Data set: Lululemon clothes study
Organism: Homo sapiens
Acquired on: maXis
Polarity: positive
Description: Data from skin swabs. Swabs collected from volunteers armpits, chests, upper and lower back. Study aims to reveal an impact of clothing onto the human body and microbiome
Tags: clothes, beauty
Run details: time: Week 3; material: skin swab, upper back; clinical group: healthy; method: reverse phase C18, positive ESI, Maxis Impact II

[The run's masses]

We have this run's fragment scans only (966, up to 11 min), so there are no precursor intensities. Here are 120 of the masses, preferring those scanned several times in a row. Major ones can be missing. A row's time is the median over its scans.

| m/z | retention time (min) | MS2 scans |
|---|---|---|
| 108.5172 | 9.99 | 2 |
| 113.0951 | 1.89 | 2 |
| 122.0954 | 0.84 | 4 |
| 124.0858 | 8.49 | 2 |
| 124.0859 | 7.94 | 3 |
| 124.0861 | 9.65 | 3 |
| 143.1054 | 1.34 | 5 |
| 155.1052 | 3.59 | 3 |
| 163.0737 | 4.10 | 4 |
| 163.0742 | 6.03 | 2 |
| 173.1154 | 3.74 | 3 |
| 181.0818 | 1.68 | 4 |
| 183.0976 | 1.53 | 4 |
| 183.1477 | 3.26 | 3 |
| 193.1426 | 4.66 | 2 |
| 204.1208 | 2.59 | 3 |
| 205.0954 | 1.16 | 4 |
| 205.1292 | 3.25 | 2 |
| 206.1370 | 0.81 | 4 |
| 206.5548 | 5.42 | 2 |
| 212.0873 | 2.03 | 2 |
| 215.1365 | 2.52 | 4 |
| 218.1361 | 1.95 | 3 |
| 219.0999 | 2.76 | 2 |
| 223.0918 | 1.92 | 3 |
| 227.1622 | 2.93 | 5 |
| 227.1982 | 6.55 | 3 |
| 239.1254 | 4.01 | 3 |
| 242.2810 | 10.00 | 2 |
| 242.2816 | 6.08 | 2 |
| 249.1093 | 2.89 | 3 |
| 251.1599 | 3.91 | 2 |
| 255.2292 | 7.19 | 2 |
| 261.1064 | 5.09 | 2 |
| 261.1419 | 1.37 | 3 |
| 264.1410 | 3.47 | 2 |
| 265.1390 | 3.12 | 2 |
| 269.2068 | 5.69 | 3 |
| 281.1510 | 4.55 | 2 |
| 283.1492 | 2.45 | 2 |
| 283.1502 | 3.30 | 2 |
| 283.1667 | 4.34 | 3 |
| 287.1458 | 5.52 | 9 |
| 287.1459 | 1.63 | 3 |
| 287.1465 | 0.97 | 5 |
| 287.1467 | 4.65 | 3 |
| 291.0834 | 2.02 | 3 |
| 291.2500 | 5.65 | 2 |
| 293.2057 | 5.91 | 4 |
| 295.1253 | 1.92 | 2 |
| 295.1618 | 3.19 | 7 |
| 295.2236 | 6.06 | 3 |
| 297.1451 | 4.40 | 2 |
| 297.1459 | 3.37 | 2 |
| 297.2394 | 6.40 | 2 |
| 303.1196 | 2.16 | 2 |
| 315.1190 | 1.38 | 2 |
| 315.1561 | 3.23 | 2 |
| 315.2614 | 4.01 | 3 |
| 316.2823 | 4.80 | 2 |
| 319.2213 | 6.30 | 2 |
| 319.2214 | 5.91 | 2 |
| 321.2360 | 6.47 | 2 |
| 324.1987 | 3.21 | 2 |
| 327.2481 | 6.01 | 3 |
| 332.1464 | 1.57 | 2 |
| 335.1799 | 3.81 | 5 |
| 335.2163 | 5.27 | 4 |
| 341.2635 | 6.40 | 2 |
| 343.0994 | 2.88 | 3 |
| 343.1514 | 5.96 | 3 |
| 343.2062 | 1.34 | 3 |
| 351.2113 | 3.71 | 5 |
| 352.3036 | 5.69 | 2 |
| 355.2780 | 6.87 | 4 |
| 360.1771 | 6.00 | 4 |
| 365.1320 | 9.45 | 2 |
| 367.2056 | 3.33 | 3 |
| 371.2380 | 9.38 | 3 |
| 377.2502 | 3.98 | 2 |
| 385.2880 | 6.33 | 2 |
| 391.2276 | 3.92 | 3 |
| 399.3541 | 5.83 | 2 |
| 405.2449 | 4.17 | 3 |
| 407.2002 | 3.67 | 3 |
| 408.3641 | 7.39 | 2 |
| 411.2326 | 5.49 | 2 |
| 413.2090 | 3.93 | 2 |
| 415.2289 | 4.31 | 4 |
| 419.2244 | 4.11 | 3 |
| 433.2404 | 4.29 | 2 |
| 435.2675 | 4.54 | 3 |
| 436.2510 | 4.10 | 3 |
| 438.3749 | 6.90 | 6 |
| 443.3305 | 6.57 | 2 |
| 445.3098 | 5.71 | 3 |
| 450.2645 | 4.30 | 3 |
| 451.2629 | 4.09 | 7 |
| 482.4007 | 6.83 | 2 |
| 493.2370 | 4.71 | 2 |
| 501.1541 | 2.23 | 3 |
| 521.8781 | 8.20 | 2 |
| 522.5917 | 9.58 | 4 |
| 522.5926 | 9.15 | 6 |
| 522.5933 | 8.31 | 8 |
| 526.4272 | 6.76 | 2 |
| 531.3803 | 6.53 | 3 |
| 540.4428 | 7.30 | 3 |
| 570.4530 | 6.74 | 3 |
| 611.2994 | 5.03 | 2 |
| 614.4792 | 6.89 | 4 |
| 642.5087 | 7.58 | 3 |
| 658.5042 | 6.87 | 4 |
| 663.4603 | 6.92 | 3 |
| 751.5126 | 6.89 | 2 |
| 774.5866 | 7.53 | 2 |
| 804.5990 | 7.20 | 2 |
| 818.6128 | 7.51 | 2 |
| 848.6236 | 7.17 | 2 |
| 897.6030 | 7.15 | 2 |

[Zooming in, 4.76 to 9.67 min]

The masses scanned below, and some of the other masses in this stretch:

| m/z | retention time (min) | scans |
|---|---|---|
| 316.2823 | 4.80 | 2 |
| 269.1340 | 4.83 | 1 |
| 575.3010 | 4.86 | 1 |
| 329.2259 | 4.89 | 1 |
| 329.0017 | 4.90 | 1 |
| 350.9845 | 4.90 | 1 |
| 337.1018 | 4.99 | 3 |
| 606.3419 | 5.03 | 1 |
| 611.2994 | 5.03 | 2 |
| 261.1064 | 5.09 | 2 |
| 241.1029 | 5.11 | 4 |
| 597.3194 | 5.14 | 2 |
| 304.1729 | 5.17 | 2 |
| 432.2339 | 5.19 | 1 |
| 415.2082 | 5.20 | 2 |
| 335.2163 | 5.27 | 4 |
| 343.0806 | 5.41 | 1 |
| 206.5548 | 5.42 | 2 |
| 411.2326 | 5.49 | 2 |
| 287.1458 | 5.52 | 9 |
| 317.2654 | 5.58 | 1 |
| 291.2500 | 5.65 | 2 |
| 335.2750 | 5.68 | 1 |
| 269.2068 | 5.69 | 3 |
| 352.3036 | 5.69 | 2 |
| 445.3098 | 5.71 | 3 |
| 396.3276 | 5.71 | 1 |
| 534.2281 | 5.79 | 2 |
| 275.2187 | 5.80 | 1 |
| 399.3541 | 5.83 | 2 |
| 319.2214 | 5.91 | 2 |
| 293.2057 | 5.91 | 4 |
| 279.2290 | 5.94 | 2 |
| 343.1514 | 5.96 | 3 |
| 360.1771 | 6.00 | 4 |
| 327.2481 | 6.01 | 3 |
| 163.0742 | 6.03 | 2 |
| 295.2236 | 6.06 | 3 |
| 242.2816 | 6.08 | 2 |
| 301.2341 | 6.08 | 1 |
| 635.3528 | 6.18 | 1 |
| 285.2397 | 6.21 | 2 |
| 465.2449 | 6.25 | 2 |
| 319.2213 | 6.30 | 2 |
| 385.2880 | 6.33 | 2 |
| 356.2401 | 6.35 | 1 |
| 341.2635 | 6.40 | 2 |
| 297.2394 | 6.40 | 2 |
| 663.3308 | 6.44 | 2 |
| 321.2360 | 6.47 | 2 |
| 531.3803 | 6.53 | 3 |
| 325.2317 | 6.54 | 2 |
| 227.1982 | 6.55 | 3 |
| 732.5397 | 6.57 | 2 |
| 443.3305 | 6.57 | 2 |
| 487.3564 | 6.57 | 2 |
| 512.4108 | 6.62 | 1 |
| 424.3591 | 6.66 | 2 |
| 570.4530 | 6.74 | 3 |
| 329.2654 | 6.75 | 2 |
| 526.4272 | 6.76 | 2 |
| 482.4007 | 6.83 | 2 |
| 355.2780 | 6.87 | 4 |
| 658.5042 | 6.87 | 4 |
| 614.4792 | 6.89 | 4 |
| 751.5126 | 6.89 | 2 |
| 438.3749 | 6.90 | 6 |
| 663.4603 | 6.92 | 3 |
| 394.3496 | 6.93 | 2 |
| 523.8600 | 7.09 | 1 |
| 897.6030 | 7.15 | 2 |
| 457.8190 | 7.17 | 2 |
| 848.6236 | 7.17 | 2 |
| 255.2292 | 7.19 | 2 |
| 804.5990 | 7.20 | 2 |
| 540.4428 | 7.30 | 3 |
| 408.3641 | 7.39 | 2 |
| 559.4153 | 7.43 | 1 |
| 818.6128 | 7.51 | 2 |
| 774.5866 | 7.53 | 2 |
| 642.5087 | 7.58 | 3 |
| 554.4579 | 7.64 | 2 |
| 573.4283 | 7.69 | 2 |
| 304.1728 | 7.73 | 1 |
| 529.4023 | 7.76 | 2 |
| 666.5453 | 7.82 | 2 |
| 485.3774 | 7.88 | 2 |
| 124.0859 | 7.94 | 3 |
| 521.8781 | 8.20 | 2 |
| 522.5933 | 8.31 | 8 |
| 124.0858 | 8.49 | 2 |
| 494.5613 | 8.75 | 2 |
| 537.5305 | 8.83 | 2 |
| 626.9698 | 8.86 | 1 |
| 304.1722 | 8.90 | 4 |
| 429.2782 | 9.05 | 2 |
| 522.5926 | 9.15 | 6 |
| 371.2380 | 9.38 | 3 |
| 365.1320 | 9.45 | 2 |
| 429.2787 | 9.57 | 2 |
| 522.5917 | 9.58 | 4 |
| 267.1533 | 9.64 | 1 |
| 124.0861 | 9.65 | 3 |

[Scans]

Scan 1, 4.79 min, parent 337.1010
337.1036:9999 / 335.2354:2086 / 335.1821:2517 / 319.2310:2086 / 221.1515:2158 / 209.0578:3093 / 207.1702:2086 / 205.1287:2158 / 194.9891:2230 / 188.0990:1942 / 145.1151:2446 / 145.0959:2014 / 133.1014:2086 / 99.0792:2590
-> Tentative composition C18H18NaO5+. Another ion of the same compound would help confirm this. Some main peaks are unassigned, so the spectrum may be mixed.

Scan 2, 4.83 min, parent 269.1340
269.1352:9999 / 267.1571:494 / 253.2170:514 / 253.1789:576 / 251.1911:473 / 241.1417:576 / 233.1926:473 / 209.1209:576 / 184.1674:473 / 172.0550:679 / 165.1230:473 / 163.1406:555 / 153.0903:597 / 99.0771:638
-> Losses from the precursor: CO to 241.1417. The ion is C12H22NaO5+. Another ion of the same compound would help confirm this.

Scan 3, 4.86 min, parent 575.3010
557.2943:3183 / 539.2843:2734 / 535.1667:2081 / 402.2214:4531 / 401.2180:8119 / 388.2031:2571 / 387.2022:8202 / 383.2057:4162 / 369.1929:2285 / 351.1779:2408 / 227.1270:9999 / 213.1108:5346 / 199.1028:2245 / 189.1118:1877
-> Losses from the precursor: H2O to 557.2943, 2 H2O to 539.2843. Tentative composition C28H47O12+.

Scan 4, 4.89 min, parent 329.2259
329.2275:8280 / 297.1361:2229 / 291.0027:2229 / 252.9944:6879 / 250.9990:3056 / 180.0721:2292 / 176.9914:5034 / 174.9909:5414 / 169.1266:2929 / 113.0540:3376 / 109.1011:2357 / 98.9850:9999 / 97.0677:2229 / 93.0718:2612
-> Small ions: 93.0718 C7H9+. Formula: undetermined. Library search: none.

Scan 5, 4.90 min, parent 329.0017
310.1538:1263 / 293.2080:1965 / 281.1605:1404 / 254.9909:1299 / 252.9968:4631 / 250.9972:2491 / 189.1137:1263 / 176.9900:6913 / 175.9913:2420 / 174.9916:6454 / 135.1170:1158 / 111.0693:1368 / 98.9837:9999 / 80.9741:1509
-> Formula: undetermined. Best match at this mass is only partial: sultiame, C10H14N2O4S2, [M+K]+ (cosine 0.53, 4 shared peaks).

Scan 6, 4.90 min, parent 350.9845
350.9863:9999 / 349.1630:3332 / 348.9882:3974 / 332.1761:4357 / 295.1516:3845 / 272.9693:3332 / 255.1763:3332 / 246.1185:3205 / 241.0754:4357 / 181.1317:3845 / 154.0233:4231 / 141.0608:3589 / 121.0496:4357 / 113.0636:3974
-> Tentative composition C10H13KN2NaO4S2+. Another ion of the same compound would help confirm this. Some main peaks are unassigned, so the spectrum may be mixed.

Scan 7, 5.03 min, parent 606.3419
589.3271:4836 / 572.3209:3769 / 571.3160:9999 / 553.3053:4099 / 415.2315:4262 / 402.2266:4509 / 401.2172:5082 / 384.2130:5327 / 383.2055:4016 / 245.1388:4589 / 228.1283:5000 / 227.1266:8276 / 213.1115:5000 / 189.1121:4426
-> Tentative composition C29H52NO12+. A better scan would help confirm this.

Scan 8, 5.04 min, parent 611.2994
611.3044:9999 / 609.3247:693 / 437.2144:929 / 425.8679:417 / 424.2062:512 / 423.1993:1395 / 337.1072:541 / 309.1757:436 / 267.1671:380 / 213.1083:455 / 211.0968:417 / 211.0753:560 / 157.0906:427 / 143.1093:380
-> Tentative composition C29H48NaO12+.

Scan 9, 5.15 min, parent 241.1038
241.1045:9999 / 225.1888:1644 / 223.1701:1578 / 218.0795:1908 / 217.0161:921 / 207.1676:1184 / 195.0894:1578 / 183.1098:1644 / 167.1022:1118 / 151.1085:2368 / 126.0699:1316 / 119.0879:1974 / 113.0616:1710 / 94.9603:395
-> Losses from the precursor: C2H2O3 to 167.1022. Small ions: 113.0616 C6H9O2+. Formula: undetermined. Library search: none.

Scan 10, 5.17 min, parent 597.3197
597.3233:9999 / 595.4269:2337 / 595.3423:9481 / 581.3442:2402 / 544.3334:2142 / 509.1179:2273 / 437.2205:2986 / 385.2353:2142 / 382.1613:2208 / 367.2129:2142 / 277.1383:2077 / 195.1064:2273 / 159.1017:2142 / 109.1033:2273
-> Tentative composition C29H50NaO11+. Another ion of the same compound would help confirm this.

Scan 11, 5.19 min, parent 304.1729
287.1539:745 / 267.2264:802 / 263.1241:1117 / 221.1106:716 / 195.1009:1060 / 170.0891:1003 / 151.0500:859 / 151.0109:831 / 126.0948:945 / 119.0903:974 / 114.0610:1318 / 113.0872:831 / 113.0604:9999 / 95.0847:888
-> Tentative composition C14H26NO6+. A better scan would help confirm this.
Ranked candidates for C14H22O6 [M+NH4]+:
- C=C(C)C(=O)OCCOCCOCCOC(=O)C(=C)C, p=27%
- none of these, p=73%

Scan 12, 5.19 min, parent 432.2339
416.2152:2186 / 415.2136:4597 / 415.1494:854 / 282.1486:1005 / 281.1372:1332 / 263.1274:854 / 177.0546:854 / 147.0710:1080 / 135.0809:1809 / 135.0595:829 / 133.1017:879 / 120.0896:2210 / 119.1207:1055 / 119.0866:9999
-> The ion is C24H34NO6+. A better scan would help confirm this.

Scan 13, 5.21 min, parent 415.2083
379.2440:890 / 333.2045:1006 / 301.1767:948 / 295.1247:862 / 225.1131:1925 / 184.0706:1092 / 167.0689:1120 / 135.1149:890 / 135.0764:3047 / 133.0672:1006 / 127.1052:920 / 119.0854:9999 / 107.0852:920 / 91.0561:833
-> Ion C24H31O6+, likely [M+H]+ of C24H30O6; structure open. A better scan would help confirm this.

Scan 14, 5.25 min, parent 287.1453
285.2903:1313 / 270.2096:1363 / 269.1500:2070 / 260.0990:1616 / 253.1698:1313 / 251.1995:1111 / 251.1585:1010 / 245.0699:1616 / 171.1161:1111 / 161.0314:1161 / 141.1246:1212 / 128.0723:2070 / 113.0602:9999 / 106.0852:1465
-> Tentative composition C14H23O6+. A better scan would help confirm this. Some main peaks are unassigned, so the spectrum may be mixed.

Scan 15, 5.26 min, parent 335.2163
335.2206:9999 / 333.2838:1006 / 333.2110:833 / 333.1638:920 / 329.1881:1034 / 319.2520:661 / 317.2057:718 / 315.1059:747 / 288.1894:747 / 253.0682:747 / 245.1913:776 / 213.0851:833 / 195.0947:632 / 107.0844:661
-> Losses from the precursor: H2O to 317.2057. Tentative composition C18H32NaO4+. Another ion of the same compound would help confirm this.

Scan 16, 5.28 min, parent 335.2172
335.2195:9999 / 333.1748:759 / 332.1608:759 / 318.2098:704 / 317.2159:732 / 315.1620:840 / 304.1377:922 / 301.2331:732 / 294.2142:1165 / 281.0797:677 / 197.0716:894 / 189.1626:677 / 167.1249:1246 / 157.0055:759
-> Tentative composition C18H32NaO4+. Another ion of the same compound would help confirm this.

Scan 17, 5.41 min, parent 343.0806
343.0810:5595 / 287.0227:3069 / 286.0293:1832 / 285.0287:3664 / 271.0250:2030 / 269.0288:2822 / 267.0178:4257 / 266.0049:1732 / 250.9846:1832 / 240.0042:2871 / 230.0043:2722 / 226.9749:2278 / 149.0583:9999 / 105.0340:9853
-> Candidate ion formulas, none certain: C16H15ClF3N2O+, score 0.34. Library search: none.

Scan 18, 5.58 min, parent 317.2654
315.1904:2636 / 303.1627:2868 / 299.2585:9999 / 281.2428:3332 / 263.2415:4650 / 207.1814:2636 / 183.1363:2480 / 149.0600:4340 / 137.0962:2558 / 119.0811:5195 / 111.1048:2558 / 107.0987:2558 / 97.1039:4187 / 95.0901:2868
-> Losses from the precursor: 2 H2O to 281.2428. Tentative composition C18H37O4+. A better scan would help confirm this. Some main peaks are unassigned, so the spectrum may be mixed.

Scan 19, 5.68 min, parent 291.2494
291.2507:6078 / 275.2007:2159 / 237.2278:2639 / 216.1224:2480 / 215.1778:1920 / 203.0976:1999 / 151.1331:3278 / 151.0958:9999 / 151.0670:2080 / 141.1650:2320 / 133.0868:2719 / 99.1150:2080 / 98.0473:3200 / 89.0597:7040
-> Tentative composition C16H35O4+. A better scan would help confirm this.

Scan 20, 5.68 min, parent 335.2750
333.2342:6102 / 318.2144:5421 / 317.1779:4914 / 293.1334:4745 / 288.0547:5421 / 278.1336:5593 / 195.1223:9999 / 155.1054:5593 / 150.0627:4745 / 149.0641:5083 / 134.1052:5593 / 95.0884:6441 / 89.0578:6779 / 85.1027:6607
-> Tentative composition C18H39O5+. A better scan would help confirm this. Some main peaks are unassigned, so the spectrum may be mixed.

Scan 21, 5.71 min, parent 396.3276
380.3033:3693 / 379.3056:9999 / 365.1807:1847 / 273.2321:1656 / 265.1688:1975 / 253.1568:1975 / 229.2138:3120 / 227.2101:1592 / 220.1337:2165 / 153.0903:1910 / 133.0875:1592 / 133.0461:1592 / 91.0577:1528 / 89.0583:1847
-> Small ions: 89.0583 C4H9O2+. Formula: undetermined. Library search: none.

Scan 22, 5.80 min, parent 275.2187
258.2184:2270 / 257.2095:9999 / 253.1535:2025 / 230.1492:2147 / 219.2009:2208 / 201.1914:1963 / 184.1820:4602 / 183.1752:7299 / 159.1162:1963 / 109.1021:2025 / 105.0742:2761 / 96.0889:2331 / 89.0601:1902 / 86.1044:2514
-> Assigned ions: 257.2095 C15H29O3+, 183.1752 C12H23O+, 159.1162 C12H15+, 109.1021 C8H13+. Lipid MG 12:0 (C15H30O4, [M+H]+); chains and positions are not fixed.

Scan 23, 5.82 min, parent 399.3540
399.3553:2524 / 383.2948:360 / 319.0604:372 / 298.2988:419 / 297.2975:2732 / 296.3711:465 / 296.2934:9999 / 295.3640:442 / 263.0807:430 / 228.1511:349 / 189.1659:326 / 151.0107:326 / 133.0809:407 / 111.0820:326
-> Likely pendecamaine, CCCCCCCCCCCCCCCC(=O)NCCC[N+](C)(C)CC(=O)[O-] or a close isomer (C23H46N2O3, [M+H]+).

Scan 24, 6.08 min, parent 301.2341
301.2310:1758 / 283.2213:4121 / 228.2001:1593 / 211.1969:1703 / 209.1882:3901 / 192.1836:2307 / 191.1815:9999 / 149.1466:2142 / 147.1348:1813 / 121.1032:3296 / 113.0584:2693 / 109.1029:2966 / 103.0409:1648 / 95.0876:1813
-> The ion is C17H33O4+. A better scan would help confirm this. Some main peaks are unassigned, so the spectrum may be mixed.

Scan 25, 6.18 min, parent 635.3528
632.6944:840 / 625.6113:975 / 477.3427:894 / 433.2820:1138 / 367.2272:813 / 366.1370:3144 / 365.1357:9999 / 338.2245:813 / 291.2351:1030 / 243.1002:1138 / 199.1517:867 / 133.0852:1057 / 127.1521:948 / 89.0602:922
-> Small ions: 89.0602 C4H9O2+. Formula: undetermined. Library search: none.

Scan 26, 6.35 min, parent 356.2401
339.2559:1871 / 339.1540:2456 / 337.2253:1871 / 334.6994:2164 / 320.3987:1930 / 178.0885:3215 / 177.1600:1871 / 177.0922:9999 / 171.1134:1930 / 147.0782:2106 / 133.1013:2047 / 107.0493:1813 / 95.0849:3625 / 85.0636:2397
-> Tentative composition C19H34NO5+. A better scan would help confirm this. Some main peaks are unassigned, so the spectrum may be mixed.

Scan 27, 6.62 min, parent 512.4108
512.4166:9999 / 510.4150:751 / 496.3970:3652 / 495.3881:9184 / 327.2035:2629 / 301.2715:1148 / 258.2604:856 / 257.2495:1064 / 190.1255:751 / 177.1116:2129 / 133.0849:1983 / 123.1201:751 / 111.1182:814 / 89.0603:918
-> Losses from the precursor: NH3 to 495.3881. Tentatively Dodecylheptaglycol, CCCCCCCCCCCCOCCOCCOCCOCCOCCOCCOCCO or a related isomer (C26H54O8, [M+NH4]+). A better scan would help confirm this.

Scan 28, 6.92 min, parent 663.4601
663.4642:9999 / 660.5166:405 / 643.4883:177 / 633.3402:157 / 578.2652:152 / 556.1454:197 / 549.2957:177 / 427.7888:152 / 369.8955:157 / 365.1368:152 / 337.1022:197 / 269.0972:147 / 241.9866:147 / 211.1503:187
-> Tentative composition C33H68NaO11+. Another ion of the same compound would help confirm this.

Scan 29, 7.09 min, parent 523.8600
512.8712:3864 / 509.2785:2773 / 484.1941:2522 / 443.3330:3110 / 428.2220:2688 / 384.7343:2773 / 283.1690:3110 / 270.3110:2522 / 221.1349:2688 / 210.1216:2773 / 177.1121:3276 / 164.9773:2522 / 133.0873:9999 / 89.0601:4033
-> Small ions: 89.0601 C4H9O2+. Formula: undetermined. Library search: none.

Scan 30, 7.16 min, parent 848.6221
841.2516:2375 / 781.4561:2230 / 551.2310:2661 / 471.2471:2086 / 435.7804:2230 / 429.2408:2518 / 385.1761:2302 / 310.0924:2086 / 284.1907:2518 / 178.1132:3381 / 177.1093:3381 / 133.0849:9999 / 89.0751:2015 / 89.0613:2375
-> Small ions: 89.0613 C4H9O2+. Formula: undetermined. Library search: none.

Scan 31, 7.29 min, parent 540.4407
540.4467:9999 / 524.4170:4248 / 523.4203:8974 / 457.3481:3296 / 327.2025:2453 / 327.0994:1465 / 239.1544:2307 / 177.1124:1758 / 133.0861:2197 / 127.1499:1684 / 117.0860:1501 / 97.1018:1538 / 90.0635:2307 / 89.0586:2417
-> Tentative composition C28H62NO8+. A better scan would help confirm this.

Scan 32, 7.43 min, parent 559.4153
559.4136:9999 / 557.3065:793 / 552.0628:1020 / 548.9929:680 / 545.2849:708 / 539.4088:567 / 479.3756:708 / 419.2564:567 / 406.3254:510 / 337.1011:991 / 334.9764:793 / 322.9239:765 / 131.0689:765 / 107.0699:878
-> Losses from the precursor: HF to 539.4088. Small ions: 107.0699 C4H11O3+. Formula: undetermined. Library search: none.

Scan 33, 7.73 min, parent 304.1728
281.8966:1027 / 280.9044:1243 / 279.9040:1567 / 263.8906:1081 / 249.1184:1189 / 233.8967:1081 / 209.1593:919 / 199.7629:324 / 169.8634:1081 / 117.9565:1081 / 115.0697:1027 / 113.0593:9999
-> Tentative composition C14H26NO6+. A better scan would help confirm this.
Ranked candidates for C14H22O6 [M+NH4]+:
- C=C(C)C(=O)OCCOCCOCCOC(=O)C(=C)C, p=22%
- none of these, p=78%

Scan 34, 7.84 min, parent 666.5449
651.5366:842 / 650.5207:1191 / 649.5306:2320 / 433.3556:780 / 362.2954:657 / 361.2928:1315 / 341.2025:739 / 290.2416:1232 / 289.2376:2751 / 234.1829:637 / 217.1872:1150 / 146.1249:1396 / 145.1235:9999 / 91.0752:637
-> Tentative composition C36H76NO9+. Another ion of the same compound would help confirm this.

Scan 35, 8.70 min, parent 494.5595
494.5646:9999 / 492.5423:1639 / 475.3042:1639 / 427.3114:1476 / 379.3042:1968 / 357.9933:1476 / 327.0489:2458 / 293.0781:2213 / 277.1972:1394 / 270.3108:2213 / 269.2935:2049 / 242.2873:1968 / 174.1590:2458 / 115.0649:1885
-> Tentative composition C34H72N+. A better scan would help confirm this. Some main peaks are unassigned, so the spectrum may be mixed.

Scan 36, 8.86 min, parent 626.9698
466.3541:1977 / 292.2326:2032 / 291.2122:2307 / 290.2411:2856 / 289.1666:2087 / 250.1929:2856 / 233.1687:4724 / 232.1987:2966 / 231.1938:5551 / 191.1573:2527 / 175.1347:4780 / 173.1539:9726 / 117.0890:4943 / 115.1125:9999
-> Formula: undetermined. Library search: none.

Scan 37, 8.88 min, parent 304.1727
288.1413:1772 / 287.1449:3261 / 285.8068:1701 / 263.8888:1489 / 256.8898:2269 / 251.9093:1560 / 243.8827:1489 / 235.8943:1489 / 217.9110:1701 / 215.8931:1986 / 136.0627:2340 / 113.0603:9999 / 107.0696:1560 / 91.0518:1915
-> Losses from the precursor: NH3 to 287.1449. Tentative composition C14H26NO6+. A better scan would help confirm this. Some main peaks are unassigned, so the spectrum may be mixed.

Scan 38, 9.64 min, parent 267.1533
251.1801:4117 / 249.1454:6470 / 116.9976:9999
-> Tentative composition C13H24NaO4+. A better scan would help confirm this.

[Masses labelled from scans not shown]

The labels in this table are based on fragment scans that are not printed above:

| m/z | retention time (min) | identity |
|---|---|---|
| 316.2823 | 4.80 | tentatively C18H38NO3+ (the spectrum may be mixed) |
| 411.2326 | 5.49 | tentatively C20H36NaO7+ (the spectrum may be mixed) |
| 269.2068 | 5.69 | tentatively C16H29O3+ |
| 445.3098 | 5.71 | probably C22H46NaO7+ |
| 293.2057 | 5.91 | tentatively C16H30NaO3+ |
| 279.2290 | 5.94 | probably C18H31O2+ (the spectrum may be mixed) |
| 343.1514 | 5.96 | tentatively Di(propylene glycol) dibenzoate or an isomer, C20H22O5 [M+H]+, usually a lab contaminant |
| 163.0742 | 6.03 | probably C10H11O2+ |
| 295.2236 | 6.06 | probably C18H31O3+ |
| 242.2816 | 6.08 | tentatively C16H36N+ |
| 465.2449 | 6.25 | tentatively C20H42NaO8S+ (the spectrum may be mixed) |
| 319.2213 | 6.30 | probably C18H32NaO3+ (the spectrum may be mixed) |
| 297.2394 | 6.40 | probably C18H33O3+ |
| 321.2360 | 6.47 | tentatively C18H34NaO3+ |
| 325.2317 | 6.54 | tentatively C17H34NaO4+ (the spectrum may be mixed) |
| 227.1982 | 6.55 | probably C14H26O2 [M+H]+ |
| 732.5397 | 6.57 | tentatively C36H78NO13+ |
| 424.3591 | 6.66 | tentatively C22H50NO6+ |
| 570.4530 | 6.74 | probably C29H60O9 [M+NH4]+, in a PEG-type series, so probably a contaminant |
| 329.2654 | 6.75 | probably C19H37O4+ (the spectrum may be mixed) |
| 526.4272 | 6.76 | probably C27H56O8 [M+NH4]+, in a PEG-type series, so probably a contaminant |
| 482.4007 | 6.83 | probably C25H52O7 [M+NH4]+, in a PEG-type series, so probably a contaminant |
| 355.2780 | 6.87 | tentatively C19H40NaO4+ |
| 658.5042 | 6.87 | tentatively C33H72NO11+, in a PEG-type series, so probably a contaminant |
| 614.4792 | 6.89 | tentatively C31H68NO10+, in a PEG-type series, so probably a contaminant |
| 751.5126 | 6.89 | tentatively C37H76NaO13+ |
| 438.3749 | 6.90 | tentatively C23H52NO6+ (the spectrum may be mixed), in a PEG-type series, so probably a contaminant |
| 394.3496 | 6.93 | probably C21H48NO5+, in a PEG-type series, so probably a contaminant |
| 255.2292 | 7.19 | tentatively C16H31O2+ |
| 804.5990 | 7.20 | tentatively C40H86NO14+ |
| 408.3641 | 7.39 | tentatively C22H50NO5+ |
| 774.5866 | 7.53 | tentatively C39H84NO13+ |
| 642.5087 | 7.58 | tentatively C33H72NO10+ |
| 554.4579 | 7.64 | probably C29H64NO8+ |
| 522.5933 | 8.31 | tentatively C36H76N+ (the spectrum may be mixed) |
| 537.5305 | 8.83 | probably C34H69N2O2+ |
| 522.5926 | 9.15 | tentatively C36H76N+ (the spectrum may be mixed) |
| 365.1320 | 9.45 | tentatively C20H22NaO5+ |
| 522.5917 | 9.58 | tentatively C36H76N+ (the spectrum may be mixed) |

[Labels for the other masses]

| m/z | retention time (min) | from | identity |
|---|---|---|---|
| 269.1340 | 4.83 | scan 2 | probably C12H22NaO5+ |
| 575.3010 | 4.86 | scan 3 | tentatively C28H47O12+ |
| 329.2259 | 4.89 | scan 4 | no label |
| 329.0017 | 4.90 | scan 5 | no label |
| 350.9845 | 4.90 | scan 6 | tentatively C10H13KN2NaO4S2+ (the spectrum may be mixed) |
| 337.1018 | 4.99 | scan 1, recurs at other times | tentatively C18H18NaO5+ (the spectrum may be mixed) (perhaps background, or a peak's tail) |
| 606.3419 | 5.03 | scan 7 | tentatively C29H52NO12+ |
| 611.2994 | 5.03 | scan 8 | tentatively C29H48NaO12+ |
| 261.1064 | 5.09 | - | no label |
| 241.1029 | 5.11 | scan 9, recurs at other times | no label (perhaps background, or a peak's tail) |
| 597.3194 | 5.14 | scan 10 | tentatively C29H50NaO11+ |
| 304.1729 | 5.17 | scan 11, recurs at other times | tentatively C14H26NO6+ (perhaps background, or a peak's tail) |
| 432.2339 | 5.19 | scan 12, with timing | probably [M+NH4]+ of the molecule that gives 415.2082 (C24H30O6) |
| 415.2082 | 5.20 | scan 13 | probably C24H30O6 [M+H]+ |
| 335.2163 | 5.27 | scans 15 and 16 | tentatively C18H32NaO4+ |
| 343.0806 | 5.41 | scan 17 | no label |
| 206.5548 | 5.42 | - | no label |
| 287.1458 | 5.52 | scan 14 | tentatively C14H23O6+ (the spectrum may be mixed) |
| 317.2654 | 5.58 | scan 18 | tentatively C18H37O4+ (the spectrum may be mixed) |
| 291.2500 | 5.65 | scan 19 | tentatively C16H35O4+ |
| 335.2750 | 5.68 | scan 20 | tentatively C18H39O5+ (the spectrum may be mixed) |
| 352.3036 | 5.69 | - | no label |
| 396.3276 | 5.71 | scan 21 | no label |
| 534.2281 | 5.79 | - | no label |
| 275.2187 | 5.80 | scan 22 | MG 12:0, C15H30O4 [M+H]+ |
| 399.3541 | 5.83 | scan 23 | likely pendecamaine or an isomer, C23H46N2O3 [M+H]+, usually a lab contaminant |
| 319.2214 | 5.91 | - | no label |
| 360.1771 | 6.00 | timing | probably [M+NH4]+ of the molecule that gives 343.1514 (tentatively Di(propylene glycol) dibenzoate or an isomer), usually a lab contaminant |
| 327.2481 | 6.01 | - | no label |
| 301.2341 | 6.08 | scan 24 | probably C17H33O4+ (the spectrum may be mixed) |
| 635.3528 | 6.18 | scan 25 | no label |
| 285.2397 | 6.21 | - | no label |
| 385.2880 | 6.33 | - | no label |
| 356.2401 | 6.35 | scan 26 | tentatively C19H34NO5+ (the spectrum may be mixed) |
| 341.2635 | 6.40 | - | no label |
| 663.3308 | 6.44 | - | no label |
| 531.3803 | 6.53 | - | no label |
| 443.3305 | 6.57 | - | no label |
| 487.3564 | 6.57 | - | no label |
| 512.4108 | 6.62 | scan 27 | tentatively Dodecylheptaglycol or an isomer, C26H54O8 [M+NH4]+, usually a lab contaminant |
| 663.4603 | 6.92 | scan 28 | tentatively C33H68NaO11+ |
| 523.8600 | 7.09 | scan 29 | no label |
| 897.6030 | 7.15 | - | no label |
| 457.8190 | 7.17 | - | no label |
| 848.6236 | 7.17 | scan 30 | no label |
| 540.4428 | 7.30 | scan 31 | tentatively C28H62NO8+ |
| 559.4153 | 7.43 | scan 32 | no label |
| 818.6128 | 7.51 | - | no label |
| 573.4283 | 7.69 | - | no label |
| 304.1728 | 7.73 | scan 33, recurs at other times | tentatively C14H26NO6+ (perhaps background, or a peak's tail) |
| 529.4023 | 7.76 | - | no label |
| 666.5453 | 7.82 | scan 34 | tentatively C36H76NO9+ |
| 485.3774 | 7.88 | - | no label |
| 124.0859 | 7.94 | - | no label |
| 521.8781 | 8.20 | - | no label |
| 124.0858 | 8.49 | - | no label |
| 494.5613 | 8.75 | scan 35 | tentatively C34H72N+ (the spectrum may be mixed) |
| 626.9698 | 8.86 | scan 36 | no label |
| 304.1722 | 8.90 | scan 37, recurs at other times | tentatively C14H26NO6+ (the spectrum may be mixed) (perhaps background, or a peak's tail) |
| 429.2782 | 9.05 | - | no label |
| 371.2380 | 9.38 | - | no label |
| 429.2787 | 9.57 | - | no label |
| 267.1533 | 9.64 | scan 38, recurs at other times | tentatively C13H24NaO4+ (perhaps background, or a peak's tail) |
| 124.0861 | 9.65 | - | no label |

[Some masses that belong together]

- At 5.20 min, 2 masses probably come from one molecule, C24H30O6: 415.2082 [M+H]+ and 432.2339 [M+NH4]+.
- At 5.96 min, 2 masses probably come from one molecule, tentatively Di(propylene glycol) dibenzoate or an isomer (C20H22O5), usually a lab contaminant: 343.1514 [M+H]+ and 360.1771 [M+NH4]+.